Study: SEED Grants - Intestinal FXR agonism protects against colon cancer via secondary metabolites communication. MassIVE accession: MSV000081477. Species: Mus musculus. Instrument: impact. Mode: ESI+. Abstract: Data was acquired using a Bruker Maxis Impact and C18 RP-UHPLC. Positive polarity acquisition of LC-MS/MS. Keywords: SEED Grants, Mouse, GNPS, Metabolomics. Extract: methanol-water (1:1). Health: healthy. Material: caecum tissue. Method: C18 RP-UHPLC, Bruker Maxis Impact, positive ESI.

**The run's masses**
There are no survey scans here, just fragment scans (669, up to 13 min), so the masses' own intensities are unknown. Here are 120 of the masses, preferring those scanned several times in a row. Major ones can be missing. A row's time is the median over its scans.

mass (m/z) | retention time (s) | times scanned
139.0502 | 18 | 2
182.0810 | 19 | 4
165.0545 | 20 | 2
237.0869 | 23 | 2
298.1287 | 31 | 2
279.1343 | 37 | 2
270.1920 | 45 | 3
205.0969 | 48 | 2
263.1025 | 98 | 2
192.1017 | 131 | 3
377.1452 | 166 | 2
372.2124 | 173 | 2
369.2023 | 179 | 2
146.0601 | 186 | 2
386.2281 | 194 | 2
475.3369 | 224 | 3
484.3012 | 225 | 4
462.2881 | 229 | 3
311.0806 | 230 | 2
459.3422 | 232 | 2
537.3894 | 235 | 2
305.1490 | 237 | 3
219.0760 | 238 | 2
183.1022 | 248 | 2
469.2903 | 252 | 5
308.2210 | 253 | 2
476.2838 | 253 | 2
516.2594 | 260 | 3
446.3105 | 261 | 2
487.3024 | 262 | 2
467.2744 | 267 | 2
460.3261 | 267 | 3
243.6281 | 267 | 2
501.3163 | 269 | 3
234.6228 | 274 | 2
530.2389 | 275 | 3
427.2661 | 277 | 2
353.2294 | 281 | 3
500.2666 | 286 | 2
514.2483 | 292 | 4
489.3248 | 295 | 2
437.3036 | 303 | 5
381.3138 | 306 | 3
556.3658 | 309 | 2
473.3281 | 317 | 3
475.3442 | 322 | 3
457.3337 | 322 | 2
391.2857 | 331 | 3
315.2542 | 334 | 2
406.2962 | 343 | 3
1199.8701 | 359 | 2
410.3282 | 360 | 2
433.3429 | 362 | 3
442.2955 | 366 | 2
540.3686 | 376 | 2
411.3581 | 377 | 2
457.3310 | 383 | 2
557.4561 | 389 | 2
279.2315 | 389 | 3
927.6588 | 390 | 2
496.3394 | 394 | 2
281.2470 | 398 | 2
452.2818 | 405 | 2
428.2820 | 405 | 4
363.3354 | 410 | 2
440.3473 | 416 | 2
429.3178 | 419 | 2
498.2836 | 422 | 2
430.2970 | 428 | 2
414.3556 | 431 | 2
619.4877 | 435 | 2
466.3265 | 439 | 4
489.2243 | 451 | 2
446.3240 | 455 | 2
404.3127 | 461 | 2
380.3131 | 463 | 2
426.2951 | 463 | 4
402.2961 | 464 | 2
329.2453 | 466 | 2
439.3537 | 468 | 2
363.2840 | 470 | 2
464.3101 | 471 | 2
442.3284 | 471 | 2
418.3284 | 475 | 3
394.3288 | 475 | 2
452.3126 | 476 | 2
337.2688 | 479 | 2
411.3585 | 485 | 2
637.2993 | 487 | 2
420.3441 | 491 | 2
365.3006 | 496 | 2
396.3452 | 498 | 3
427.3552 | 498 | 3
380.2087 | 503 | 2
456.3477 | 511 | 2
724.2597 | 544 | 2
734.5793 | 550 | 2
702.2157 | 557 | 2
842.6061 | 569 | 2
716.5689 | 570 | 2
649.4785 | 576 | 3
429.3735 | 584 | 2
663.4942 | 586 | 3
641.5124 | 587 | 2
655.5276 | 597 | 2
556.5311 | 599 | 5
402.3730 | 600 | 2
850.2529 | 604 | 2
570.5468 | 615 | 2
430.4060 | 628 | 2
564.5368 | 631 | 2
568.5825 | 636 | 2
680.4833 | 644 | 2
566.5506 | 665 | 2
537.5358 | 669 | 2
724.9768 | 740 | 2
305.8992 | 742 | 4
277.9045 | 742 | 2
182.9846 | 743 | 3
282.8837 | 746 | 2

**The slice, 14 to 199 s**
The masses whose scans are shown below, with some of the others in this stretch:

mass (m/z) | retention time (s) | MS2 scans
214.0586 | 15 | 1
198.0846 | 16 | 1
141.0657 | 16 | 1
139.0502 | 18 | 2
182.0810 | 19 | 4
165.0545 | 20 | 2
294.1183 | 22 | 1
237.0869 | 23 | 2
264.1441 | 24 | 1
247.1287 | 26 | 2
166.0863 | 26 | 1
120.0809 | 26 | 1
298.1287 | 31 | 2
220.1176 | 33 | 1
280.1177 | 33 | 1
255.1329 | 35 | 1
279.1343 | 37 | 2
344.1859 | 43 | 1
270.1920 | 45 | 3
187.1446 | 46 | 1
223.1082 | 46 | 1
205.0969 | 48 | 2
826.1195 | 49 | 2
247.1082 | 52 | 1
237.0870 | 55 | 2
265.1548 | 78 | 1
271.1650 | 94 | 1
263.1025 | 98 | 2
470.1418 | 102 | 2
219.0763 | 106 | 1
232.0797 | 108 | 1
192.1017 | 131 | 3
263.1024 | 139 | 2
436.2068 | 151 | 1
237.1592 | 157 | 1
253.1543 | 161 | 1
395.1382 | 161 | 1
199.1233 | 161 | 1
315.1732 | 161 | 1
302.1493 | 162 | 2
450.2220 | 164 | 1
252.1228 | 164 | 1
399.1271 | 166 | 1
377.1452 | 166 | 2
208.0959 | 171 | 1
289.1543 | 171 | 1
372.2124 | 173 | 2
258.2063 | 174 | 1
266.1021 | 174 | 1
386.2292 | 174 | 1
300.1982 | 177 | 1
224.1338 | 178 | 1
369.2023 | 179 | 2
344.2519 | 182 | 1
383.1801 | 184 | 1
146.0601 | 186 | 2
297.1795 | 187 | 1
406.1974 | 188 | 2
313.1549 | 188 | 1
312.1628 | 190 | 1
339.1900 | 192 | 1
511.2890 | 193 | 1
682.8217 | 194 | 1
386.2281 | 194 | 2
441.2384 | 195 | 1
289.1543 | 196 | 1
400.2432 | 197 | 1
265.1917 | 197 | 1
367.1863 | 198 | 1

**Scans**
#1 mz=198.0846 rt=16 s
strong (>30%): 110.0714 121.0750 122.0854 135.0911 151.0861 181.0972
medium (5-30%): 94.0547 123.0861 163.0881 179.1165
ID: The ion is C6H13N3NaO3+. This ion alone may not settle the call. Much of the strong signal is not assigned to this ion.

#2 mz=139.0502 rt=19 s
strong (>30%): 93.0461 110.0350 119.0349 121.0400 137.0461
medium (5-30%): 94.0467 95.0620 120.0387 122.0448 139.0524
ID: Likely Urocanic acid, O=C(O)C=Cc1cnc[nH]1 (C6H6N2O2, [M+H]+).

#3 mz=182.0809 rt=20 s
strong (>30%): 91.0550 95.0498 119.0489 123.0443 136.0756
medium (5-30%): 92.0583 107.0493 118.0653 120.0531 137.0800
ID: Likely Tyrosine, NC(Cc1ccc(O)cc1)C(=O)O (C9H11NO3, [M+H]+). Estimated probability 0.89. Likely class: Carboxylic acids and derivatives.
Chance of each structure for C9H11NO3 [M+H]+: Tyrosine, NC(Cc1ccc(O)cc1)C(=O)O: 89%; something else: 11%
Peak assignments: m/z 136.0756 C8H10NO+ tyrosine immonium; m/z 123.0443 C7H7O2+ loss of C2H5NO; m/z 119.0489 C8H7O+ loss of CH5NO2; m/z 118.0653 C8H8N+ loss of CH2O2 + H2O; m/z 107.0493 C7H7O+ hydroxybenzyl; m/z 95.0498 C6H7O+ (*c1ccc(O)cc1); m/z 91.0550 C7H7+ benzyl/tropylium

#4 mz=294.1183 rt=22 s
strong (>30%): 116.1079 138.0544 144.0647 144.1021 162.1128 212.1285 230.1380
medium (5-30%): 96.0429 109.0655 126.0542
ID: Tentatively N-Acetylmuramic Acid, CC(=O)NC1C(O)OC(CO)C(O)C1OC(C)C(=O)O or a related isomer (C11H19NO8, [M+H]+). Estimated probability 0.58.
Chance of each structure for C11H19NO8 [M+H]+: N-Acetylmuramic Acid, CC(=O)NC1C(O)OC(CO)C(O)C1OC(C)C(=O)O: 50%; 2-Acetamido-4-O-(1-carboxyethyl)-2-deoxyglucose, CC(=O)NC1C(O)OC(CO)C(OC(C)C(=O)O)C1O: 6%; something else: 44%
Peak assignments: m/z 162.1128 C7H16NO3+ loss of C4H4O5; m/z 144.1021 C7H14NO2+ loss of C4H6O6; m/z 144.0647 C6H10NO3+ loss of C5H10O5; m/z 138.0544 C7H8NO2+; m/z 126.0542 C6H8NO2+ loss of C5H12O6; m/z 116.1079 C6H14NO+ loss of C5H6O7; m/z 109.0655 C7H9O+ loss of C4H11NO7; m/z 96.0429 C5H6NO+ loss of C6H14O7

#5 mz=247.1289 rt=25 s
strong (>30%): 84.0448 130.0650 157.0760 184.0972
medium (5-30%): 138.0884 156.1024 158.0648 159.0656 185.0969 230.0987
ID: Ion formula probably C10H19N2O5+. Estimated probability 0.55.
Chance of each structure for C10H18N2O5 [M+H]+: gamma-glutamylvaline, CC(C)C(NC(=O)CCC(N)C(=O)O)C(=O)O: 23%; something else: 77%
Peak assignments: m/z 184.0972 C9H14NO3+ loss of CH5NO2; m/z 159.0656 C7H11O4+ loss of C3H8N2O; m/z 157.0760 C10H9N2+; m/z 156.1024 C8H14NO2+ loss of C2H5NO3; m/z 130.0650 C9H8N+; m/z 84.0448 C4H6NO+ loss of C6H13NO4

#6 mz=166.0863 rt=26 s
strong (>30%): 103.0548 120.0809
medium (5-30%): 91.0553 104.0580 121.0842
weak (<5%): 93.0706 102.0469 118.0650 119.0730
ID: [M+H]+ of C9H11NO2; best candidate, uncertain: Phenylalanine, NC(Cc1ccccc1)C(=O)O. Estimated probability 0.68.
Chance of each structure for C9H11NO2 [M+H]+: Phenylalanine, NC(Cc1ccccc1)C(=O)O: 68%; something else: 32%
Peak assignments: m/z 120.0809 C8H10N+ loss of CH2O2; m/z 103.0548 C8H7+ loss of CH5NO2; m/z 93.0706 C7H9+ loss of C2H3NO2; m/z 91.0553 C7H7+ loss of C2H5NO2

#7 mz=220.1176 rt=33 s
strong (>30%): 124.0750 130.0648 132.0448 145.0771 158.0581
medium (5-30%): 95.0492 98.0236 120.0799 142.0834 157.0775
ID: Likely pantothenic acid, CC(C)(CO)C(O)C(=O)NCCC(=O)O (C9H17NO5, [M+H]+). A better scan would help confirm this. Estimated probability 0.71.
Chance of each structure for C9H17NO5 [M+H]+: pantothenic acid, CC(C)(CO)C(O)C(=O)NCCC(=O)O: 71%; 3-[(3,5-dihydroxy-3-methylpentanoyl)amino]propanoic acid, CC(O)(CCO)CC(=O)NCCC(=O)O: 3%; something else: 26%
Peak assignments: m/z 132.0448 C8H6NO+; m/z 130.0648 C9H8N+; m/z 124.0750 C7H10NO+; m/z 120.0799 C8H10N+; m/z 98.0236 C4H4NO2+; m/z 95.0492 C6H7O+

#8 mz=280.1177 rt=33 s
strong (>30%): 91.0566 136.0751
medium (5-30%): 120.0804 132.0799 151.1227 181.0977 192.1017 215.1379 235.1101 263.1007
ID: Ion formula probably C14H18NO5+. Estimated probability 0.54.
Peak assignments: m/z 192.1017 C11H14NO2+ loss of C3H4O3; m/z 136.0751 C8H10NO+ loss of C6H8O4; m/z 132.0799 C9H10N+ loss of C5H8O5; m/z 120.0804 C8H10N+ loss of C6H8O5

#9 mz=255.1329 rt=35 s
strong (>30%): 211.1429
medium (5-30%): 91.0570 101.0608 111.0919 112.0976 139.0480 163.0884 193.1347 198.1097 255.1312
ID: Ion formula probably C12H19N2O4+. This ion alone may not settle the call. Estimated probability 0.51.
Peak assignments: m/z 255.1312 C12H19N2O4+ precursor; m/z 211.1429 C11H19N2O2+ loss of CO2; m/z 193.1347 C11H17N2O+ loss of CH2O3; m/z 163.0884 C9H11N2O+ loss of C3H8O3; m/z 111.0919 C6H11N2+ loss of C6H8O4; m/z 101.0608 C5H9O2+ loss of C7H10N2O2

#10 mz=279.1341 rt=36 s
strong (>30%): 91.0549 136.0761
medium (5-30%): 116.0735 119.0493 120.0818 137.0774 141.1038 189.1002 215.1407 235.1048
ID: Ion formula probably C14H19N2O4+. Estimated probability 0.54. Likely class: Carboxylic acids and derivatives.
Peak assignments: m/z 141.1038 C7H13N2O+ loss of C7H6O3; m/z 136.0761 C8H10NO+ loss of C6H9NO3; m/z 120.0818 C8H10N+ loss of C6H9NO4; m/z 119.0493 C8H7O+ loss of C6H12N2O3; m/z 91.0549 C7H7+ loss of C7H12N2O4

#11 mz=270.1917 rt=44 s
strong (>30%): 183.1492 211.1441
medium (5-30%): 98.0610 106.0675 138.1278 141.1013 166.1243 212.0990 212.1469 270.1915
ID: Tentatively cyclo(L-Leu-Arg), CC(C)CC1NC(=O)C(CCCNC(=N)N)NC1=O or a related isomer (C12H23N5O2, [M+H]+). Estimated probability 0.58. Likely class: Carboxylic acids and derivatives.
Peak assignments: m/z 270.1915 C12H24N5O2+ precursor; m/z 211.1441 C11H19N2O2+ loss of CH5N3; m/z 183.1492 C10H19N2O+ loss of C2H5N3O; m/z 166.1243 C10H16NO+ loss of C2H8N4O; m/z 141.1013 C7H13N2O+ loss of C5H11N3O; m/z 138.1278 C9H16N+ loss of C3H8N4O2; m/z 98.0610 C5H8NO+ loss of C7H16N4O

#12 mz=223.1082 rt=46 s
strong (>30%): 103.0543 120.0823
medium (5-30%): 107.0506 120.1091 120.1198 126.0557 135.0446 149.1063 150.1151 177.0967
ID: Ion formula probably C11H15N2O3+. Estimated probability 0.84. Likely class: Carboxylic acids and derivatives.
Peak assignments: m/z 149.1063 C9H13N2+ loss of C2H2O3; m/z 135.0446 C8H7O2+ loss of C3H8N2O; m/z 126.0557 C6H8NO2+ loss of C5H7NO; m/z 120.0823 C8H10N+ loss of C3H5NO3; m/z 107.0506 C7H7O+ loss of C4H8N2O2; m/z 103.0543 C8H7+ loss of C3H8N2O3

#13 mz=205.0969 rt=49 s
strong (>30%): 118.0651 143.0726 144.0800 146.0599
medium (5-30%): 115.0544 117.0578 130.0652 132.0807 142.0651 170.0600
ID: Likely Tryptophan, NC(Cc1c[nH]c2ccccc12)C(=O)O (C11H12N2O2, [M+H]+). Estimated probability 0.72. Likely class: Indoles and derivatives.
Chance of each structure for C11H12N2O2 [M+H]+: Tryptophan, NC(Cc1c[nH]c2ccccc12)C(=O)O: 72%; something else: 28%
Peak assignments: m/z 170.0600 C11H8NO+ loss of H2O + NH3; m/z 146.0599 C9H8NO+ loss of C2H5NO; m/z 144.0800 C10H10N+ loss of CH3NO2; m/z 142.0651 C10H8N+ loss of CH5NO2; m/z 132.0807 C9H10N+ (*Cc1c[nH]c2ccccc12); m/z 130.0652 C9H8N+ indolylmethyl (quinolinium); m/z 118.0651 C8H8N+ (*c1c[nH]c2ccccc12); m/z 115.0544 C9H7+ loss of C2H6N2O2

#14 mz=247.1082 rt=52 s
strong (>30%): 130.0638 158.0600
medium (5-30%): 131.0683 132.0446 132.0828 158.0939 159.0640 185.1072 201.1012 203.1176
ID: Ion C13H15N2O3+, likely [M+H]+ of C13H14N2O3; structure open. Estimated probability 0.74.
Chance of each structure for C13H14N2O3 [M+H]+: CC1NC(C(=O)O)CC12C(=O)Nc1ccccc12 (in silico): 15%; CC1NC(C)C2(OC1=O)C(=O)Nc1ccccc12 (in silico): 3%; something else: 82%
Peak assignments: m/z 203.1176 C12H15N2O+ loss of CO2; m/z 201.1012 C12H13N2O+ loss of CH2O2; m/z 185.1072 C12H13N2+ loss of CH2O3; m/z 158.0600 C10H8NO+ loss of C3H7NO2; m/z 132.0446 C8H6NO+ loss of C5H9NO2; m/z 130.0638 C9H8N+ loss of C4H7NO3

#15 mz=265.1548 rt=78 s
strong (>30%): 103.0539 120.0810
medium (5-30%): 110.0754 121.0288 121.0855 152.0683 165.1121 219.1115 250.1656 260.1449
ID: Ion C14H21N2O3+, likely [M+H]+ of C14H20N2O3; structure open. Estimated probability 0.81.
Peak assignments: m/z 219.1115 C12H15N2O2+ loss of C2H6O; m/z 121.0288 C7H5O2+ loss of C7H16N2O; m/z 120.0810 C8H10N+ loss of C6H11NO3; m/z 103.0539 C8H7+ loss of C6H14N2O3

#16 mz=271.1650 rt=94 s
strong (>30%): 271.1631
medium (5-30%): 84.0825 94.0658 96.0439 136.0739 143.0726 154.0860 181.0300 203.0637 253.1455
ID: Ion C13H23N2O4+, likely [M+H]+ of C13H22N2O4; structure open. A better scan would help confirm this. Estimated probability 0.72.
Peak assignments: m/z 271.1631 C13H23N2O4+ precursor; m/z 154.0860 C8H12NO2+ loss of C5H11NO2; m/z 136.0739 C8H10NO+ loss of C5H13NO3; m/z 96.0439 C5H6NO+ loss of C8H17NO3; m/z 94.0658 C6H8N+ loss of C7H15NO4; m/z 84.0825 C5H10N+ loss of C8H13NO4

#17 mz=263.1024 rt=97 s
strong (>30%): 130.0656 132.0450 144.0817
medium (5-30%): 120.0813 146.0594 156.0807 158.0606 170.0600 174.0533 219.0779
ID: Ion formula probably C13H15N2O4+. A better scan would help confirm this. Estimated probability 0.73.
Chance of each structure for C13H14N2O4 [M+H]+: CC(=O)N1C(C(=O)O)CC2(O)c3ccccc3NC12: 21%; something else: 79%
Peak assignments: m/z 219.0779 C11H11N2O3+ loss of C2H4O; m/z 174.0533 C10H8NO2+ loss of C3H7NO2; m/z 170.0600 C11H8NO+ loss of C2H7NO3; m/z 158.0606 C10H8NO+ loss of C3H7NO3; m/z 156.0807 C11H10N+ loss of C2H5NO4; m/z 146.0594 C9H8NO+ loss of C4H7NO3; m/z 144.0817 C10H10N+ loss of C3H5NO4; m/z 132.0450 C8H6NO+ loss of C5H9NO3; m/z 130.0656 C9H8N+ loss of C4H7NO4; m/z 120.0813 C8H10N+ loss of C5H5NO4

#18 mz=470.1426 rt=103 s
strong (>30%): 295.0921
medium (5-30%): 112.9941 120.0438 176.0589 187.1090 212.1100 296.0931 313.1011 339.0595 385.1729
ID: Ion C20H20N7O7+, likely [M+H]+ of C20H19N7O7; structure open. Estimated probability 0.79. Likely class: Carboxylic acids and derivatives.
Chance of each structure for C20H19N7O7 [M+H]+: N=c1nc(O)c2nc(CN(C=O)c3ccc(C(=O)NC(CCC(=O)O)C(=O)O)cc3)cnc2[nH]1: 15%; Nc1nc2ncc(CNc3ccc(C(=O)NC(CCC(=O)OC=O)C(=O)O)cc3)nc2c(=O)[nH]1: 8%; CC(=O)N(C(=O)c1ccc(NCc2cnc3nc(N)[nH]c(=O)c3n2)cc1)C(CC(=O)O)C(=O)O: 6%; Nc1nc2ncc(CNc3ccc(C(=O)NC(CC(C=O)C(=O)O)C(=O)O)cc3)nc2c(=O)[nH]1: 6%; Nc1nc2ncc(CNc3ccc(C(=O)N(C=O)C(CCC(=O)O)C(=O)O)cc3)nc2c(=O)[nH]1: 4%; something else: 61%
Peak assignments: m/z 120.0438 C7H6NO+

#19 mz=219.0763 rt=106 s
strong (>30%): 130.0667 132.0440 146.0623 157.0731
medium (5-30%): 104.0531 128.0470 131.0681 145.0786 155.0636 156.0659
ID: Ion C11H11N2O3+, likely [M+H]+ of C11H10N2O3; structure open. Estimated probability 0.88.
Peak assignments: m/z 132.0440 C8H6NO+ loss of C3H5NO2; m/z 130.0667 C9H8N+ loss of C2H3NO3

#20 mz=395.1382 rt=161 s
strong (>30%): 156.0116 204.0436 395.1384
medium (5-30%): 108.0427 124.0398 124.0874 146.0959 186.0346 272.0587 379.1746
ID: Ion C17H23N4O5S+, likely [M+H]+ of C17H22N4O5S; structure open. Estimated probability 0.84. Likely class: Benzene and substituted derivatives. A better scan would help confirm this.
Chance of each structure for C17H22N4O5S [M+H]+: Cc1cc(C)nc(NS(=O)(=O)c2ccc(NC3CC(O)C(CO)O3)cc2)n1 (in silico): 14%; something else: 86%
Peak assignments: m/z 395.1384 C17H23N4O5S+ precursor; m/z 272.0587 C11H14NO5S+ loss of C6H9N3; m/z 156.0116 C6H6NO2S+; m/z 146.0959 C10H12N+; m/z 124.0874 C6H10N3+; m/z 124.0398 C6H6NO2+

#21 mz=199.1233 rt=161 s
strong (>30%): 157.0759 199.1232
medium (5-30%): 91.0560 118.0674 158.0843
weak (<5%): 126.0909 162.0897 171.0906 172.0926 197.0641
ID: Ion C13H15N2+, likely [M+H]+ of C13H14N2; structure open. Estimated probability 0.86.
Chance of each structure for C13H14N2 [M+H]+: Tacrine, N=c1c2c([nH]c3ccccc13)CCCC2: 14%; 2-but-3-enyl-5-phenyl-1H-imidazole, C=CCCc1ncc(-c2ccccc2)[nH]1: 4%; something else: 82%
Peak assignments: m/z 199.1232 C13H15N2+ precursor; m/z 171.0906 C11H11N2+ loss of C2H4; m/z 157.0759 C10H9N2+ loss of C3H6; m/z 91.0560 C7H7+ loss of C6H8N2

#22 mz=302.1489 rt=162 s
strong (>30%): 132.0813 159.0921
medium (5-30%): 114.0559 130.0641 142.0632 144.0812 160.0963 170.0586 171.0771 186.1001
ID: Likely trp-pro, NC(Cc1c[nH]c2ccccc12)C(=O)N1CCCC1C(=O)O or a close isomer (C16H19N3O3, [M+H]+). Estimated probability 0.79. Likely class: Carboxylic acids and derivatives.
Peak assignments: m/z 171.0771 C7H11N2O3+ loss of C9H9N; m/z 170.0586 C11H8NO+ loss of C5H12N2O2; m/z 159.0921 C10H11N2+ loss of C6H9NO3; m/z 144.0812 C10H10N+ loss of C6H10N2O3; m/z 132.0813 C9H10N+ loss of C7H10N2O3; m/z 130.0641 C9H8N+ loss of C7H12N2O3; m/z 114.0559 C5H8NO2+ loss of C11H12N2O

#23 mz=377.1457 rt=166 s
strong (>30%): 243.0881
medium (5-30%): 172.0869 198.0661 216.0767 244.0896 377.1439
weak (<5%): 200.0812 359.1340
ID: Riboflavin, Cc1cc2nc3c(=O)[nH]c(=O)nc-3n(CC(O)C(O)C(O)CO)c2cc1C; C17H20N4O6, [M+H]+. No standard was run. Estimated probability 0.95. Likely class: Pteridines and derivatives.
Chance of each structure for C17H20N4O6 [M+H]+: Riboflavin, Cc1cc2nc3c(=O)[nH]c(=O)nc-3n(CC(O)C(O)C(O)CO)c2cc1C: 95%; something else: 5%
Peak assignments: m/z 377.1439 C17H21N4O6+ precursor; m/z 216.0767 C11H10N3O2+ loss of C6H11NO4; m/z 198.0661 C11H8N3O+ loss of C6H13NO5; m/z 172.0869 C10H10N3+

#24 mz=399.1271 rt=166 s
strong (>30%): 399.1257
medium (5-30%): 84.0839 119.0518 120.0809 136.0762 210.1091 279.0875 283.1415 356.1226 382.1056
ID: Elutes with scan 23, and the two masses fit one molecule, C17H20N4O6, as [M+H]+ there and [M+Na]+ here. That would make the ion C17H20N4NaO6+.
Peak assignments: m/z 399.1257 C17H20N4NaO6+ precursor; m/z 356.1226 C16H19N3NaO5+ loss of HNCO; m/z 136.0762 C8H10NO+; m/z 120.0809 C8H10N+

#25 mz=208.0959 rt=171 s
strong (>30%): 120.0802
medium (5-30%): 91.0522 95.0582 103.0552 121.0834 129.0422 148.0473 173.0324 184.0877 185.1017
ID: Ion C11H14NO3+, likely [M+H]+ of C11H13NO3; structure open. Estimated probability 0.82. Likely class: Carboxylic acids and derivatives.
Chance of each structure for C11H13NO3 [M+H]+: N-acetylphenylalanine, CC(=O)NC(Cc1ccccc1)C(=O)O: 23%; something else: 77%
Peak assignments: m/z 120.0802 C8H10N+ loss of C3H4O3; m/z 103.0552 C8H7+ loss of C3H7NO3

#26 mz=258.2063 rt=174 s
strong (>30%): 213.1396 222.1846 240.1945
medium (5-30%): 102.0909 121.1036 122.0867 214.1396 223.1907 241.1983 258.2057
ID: Ion formula probably C14H28NO3+. Estimated probability 0.55.
Peak assignments: m/z 258.2057 C14H28NO3+ precursor; m/z 240.1945 C14H26NO2+ loss of H2O; m/z 222.1846 C14H24NO+ loss of 2 H2O; m/z 102.0909 C5H12NO+ loss of C9H16O2

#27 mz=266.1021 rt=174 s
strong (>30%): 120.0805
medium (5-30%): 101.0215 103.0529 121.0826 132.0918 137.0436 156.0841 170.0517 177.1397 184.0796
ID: Tentatively N-succinyl-phenylalanine, O=C(O)CCC(=O)NC(Cc1ccccc1)C(=O)O or a related isomer (C13H15NO5, [M+H]+). Estimated probability 0.50. Likely class: Carboxylic acids and derivatives.
Chance of each structure for C13H15NO5 [M+H]+: N-succinyl-phenylalanine, O=C(O)CCC(=O)NC(Cc1ccccc1)C(=O)O: 40%; CC(C(=O)O)C(=O)NC(Cc1ccccc1)C(=O)O: 4%; something else: 56%
Peak assignments: m/z 137.0436 C4H9O5+ loss of C9H7N; m/z 120.0805 C8H10N+ loss of C5H6O5; m/z 103.0529 C8H7+ loss of C5H9NO5; m/z 101.0215 C4H5O3+ loss of C9H11NO2

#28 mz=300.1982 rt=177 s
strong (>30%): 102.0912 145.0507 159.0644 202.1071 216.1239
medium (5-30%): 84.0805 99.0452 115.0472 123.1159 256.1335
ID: Likely magnesium adduct ion: MgC12H31NO4Na+. Estimated probability 0.56.

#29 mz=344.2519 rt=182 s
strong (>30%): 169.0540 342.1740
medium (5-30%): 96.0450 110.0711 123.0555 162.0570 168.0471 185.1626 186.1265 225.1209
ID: Ion formula probably C17H34N3O4+. A better scan would help confirm this. Much of the strong signal is not assigned to this ion.

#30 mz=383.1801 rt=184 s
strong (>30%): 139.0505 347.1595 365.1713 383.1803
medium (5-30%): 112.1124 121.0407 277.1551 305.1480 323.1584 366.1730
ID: Ion C18H27N2O7+, likely [M+H]+ of C18H26N2O7; structure open. Estimated probability 0.81.
Peak assignments: m/z 383.1803 C18H27N2O7+ precursor; m/z 365.1713 C18H25N2O6+ loss of H2O; m/z 347.1595 C18H23N2O5+ loss of 2 H2O; m/z 323.1584 C16H23N2O5+ loss of C2H4O2; m/z 305.1480 C16H21N2O4+ loss of C2H6O3; m/z 277.1551 C15H21N2O3+ loss of C3H6O4; m/z 139.0505 C6H7N2O2+; m/z 121.0407 C6H5N2O+; m/z 112.1124 C7H14N+

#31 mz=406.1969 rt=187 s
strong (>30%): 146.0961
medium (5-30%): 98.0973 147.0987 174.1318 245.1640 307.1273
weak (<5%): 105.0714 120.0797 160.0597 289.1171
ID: Ion formula probably C20H28N3O6+. Estimated probability 0.62.
Peak assignments: m/z 307.1273 C15H19N2O5+ loss of C5H9NO; m/z 245.1640 C15H21N2O+ loss of C5H7NO5; m/z 146.0961 C10H12N+; m/z 120.0797 C8H10N+; m/z 98.0973 C6H12N+

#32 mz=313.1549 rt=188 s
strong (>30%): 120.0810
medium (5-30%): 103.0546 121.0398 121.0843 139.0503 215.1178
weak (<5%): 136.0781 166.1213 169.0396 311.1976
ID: Likely Phe-Phe, NC(Cc1ccccc1)C(=O)NC(Cc1ccccc1)C(=O)O or a close isomer (C18H20N2O3, [M+H]+). Estimated probability 0.84. Likely class: Carboxylic acids and derivatives.
Peak assignments: m/z 215.1178 C13H15N2O+ loss of C5H6O2; m/z 166.1213 C10H16NO+ loss of C8H5NO2; m/z 139.0503 C6H7N2O2+ loss of C12H14O; m/z 121.0398 C6H5N2O+ loss of C12H16O2; m/z 120.0810 C8H10N+ loss of C10H11NO3; m/z 103.0546 C8H7+

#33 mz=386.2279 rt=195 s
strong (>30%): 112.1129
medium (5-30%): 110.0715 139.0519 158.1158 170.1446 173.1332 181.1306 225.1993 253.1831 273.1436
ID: Ion formula probably C18H32N3O6+. A better scan would help confirm this. Estimated probability 0.72.
Peak assignments: m/z 273.1436 C12H21N2O5+ loss of C6H11NO; m/z 173.1332 C13H17+; m/z 158.1158 C8H16NO2+; m/z 139.0519 C6H7N2O2+; m/z 112.1129 C7H14N+; m/z 110.0715 C5H8N3+

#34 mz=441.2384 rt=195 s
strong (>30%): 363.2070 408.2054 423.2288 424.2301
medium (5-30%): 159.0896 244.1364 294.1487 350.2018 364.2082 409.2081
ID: Ion C25H33N2O5+, likely [M+H]+ of C25H32N2O5; structure open. Estimated probability 0.84.
Chance of each structure for C25H32N2O5 [M+H]+: Ifetroban, CCCCCNC(=O)c1coc(C2C3CCC(O3)C2Cc2ccccc2CCC(=O)O)n1: 16%; COc1ccc2c3c1OCC(C)N3C1CC(O)C3(CCOC(C)=O)C=CCN4CCC21C43: 5%; something else: 79%
Peak assignments: m/z 423.2288 C25H31N2O4+ loss of H2O; m/z 363.2070 C23H27N2O2+ loss of C2H6O3; m/z 294.1487 C19H20NO2+ loss of C6H13NO3

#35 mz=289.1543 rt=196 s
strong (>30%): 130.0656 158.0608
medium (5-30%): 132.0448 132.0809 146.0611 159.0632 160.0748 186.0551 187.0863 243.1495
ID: Ion formula probably C16H21N2O3+. A better scan would help confirm this. Estimated probability 0.63.
Peak assignments: m/z 243.1495 C15H19N2O+ loss of CH2O2; m/z 187.0863 C11H11N2O+ loss of C5H10O2; m/z 186.0551 C11H8NO2+ loss of C5H13NO; m/z 160.0748 C10H10NO+ loss of C6H11NO2; m/z 158.0608 C10H8NO+ loss of C6H13NO2; m/z 146.0611 C9H8NO+ loss of C7H13NO2; m/z 132.0809 C9H10N+ loss of C7H11NO3; m/z 132.0448 C8H6NO+ loss of C8H15NO2; m/z 130.0656 C9H8N+ loss of C7H13NO3

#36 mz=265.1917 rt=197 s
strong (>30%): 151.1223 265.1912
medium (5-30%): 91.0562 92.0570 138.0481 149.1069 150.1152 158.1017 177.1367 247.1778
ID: The ion is C15H25N2O2+. A better scan would help confirm this. Estimated probability 0.92.
Peak assignments: m/z 265.1912 C15H25N2O2+ precursor; m/z 247.1778 C15H23N2O+ loss of H2O; m/z 177.1367 C11H17N2+ loss of C4H8O2; m/z 151.1223 C9H15N2+ loss of C6H10O2; m/z 149.1069 C9H13N2+ loss of C6H12O2

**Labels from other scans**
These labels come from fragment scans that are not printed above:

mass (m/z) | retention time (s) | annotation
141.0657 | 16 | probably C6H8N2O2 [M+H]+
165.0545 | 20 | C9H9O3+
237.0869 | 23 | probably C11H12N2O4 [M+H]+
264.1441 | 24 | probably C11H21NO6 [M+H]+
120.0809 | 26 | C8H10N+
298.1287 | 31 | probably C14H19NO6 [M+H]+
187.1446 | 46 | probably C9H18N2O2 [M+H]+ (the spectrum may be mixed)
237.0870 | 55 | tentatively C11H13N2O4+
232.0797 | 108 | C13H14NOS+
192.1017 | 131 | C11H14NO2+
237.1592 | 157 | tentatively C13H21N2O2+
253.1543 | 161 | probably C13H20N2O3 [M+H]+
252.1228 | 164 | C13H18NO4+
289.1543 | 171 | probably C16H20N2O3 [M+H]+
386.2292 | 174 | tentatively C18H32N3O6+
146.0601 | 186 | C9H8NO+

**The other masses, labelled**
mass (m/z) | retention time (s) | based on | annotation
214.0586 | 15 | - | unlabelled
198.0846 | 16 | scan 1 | probably C6H13N3NaO3+ (the spectrum may be mixed)
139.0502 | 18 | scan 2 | likely Urocanic acid, C6H6N2O2 [M+H]+
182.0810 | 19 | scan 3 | likely Tyrosine, C9H11NO3 [M+H]+
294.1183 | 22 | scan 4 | tentatively N-Acetylmuramic Acid or an isomer, C11H19NO8 [M+H]+
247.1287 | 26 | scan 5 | tentatively C10H19N2O5+
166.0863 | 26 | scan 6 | tentatively Phenylalanine, C9H11NO2 [M+H]+
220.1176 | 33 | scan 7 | likely pantothenic acid, C9H17NO5 [M+H]+
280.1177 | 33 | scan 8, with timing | probably [M+H-H2O]+ of the molecule that gives 298.1287 (C14H19NO6)
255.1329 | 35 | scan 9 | tentatively C12H19N2O4+
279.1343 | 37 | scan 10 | tentatively C14H19N2O4+
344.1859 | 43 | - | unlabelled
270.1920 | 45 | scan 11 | tentatively cyclo(L-Leu-Arg) or an isomer, C12H23N5O2 [M+H]+
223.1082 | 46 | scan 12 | tentatively C11H15N2O3+
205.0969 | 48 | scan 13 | likely Tryptophan, C11H12N2O2 [M+H]+
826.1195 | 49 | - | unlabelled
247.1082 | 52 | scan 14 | probably C13H14N2O3 [M+H]+
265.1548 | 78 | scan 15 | probably C14H20N2O3 [M+H]+
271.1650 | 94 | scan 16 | probably C13H22N2O4 [M+H]+
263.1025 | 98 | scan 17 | tentatively C13H15N2O4+
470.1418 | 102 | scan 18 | probably C20H19N7O7 [M+H]+
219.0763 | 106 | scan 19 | probably C11H10N2O3 [M+H]+
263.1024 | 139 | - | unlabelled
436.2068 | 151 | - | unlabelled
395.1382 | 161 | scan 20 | probably C17H22N4O5S [M+H]+
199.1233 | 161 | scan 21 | probably C13H14N2 [M+H]+
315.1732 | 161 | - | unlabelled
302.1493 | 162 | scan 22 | likely trp-pro or an isomer, C16H19N3O3 [M+H]+
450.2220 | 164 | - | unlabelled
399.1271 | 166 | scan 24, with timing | probably [M+Na]+ of the molecule that gives 377.1452 (Riboflavin)
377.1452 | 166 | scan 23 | Riboflavin, C17H20N4O6 [M+H]+
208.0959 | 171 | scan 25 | probably C11H13NO3 [M+H]+
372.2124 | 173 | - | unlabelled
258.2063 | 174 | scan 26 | tentatively C14H28NO3+
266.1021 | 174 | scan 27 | tentatively N-succinyl-phenylalanine or an isomer, C13H15NO5 [M+H]+
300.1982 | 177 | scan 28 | probably a magnesium adduct ion
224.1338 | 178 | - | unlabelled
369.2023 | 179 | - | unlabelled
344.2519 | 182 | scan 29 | tentatively C17H34N3O4+ (the spectrum may be mixed)
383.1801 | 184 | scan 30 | probably C18H26N2O7 [M+H]+
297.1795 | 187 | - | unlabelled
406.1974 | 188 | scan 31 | tentatively C20H28N3O6+
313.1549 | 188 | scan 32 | likely Phe-Phe or an isomer, C18H20N2O3 [M+H]+
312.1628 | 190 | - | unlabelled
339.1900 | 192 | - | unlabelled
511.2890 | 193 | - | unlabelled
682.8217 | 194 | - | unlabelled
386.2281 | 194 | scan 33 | tentatively C18H32N3O6+
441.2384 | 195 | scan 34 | probably C25H32N2O5 [M+H]+
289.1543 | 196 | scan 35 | tentatively C16H21N2O3+
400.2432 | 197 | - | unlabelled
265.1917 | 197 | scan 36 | probably C15H25N2O2+
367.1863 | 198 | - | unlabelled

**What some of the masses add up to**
- At 31 s, 2 masses probably come from one molecule, C14H19NO6: 298.1287 [M+H]+ and 280.1177 [M+H-H2O]+.
- At 166 s, 2 masses probably come from one molecule, Riboflavin (C17H20N4O6): 377.1452 [M+H]+ and 399.1271 [M+Na]+.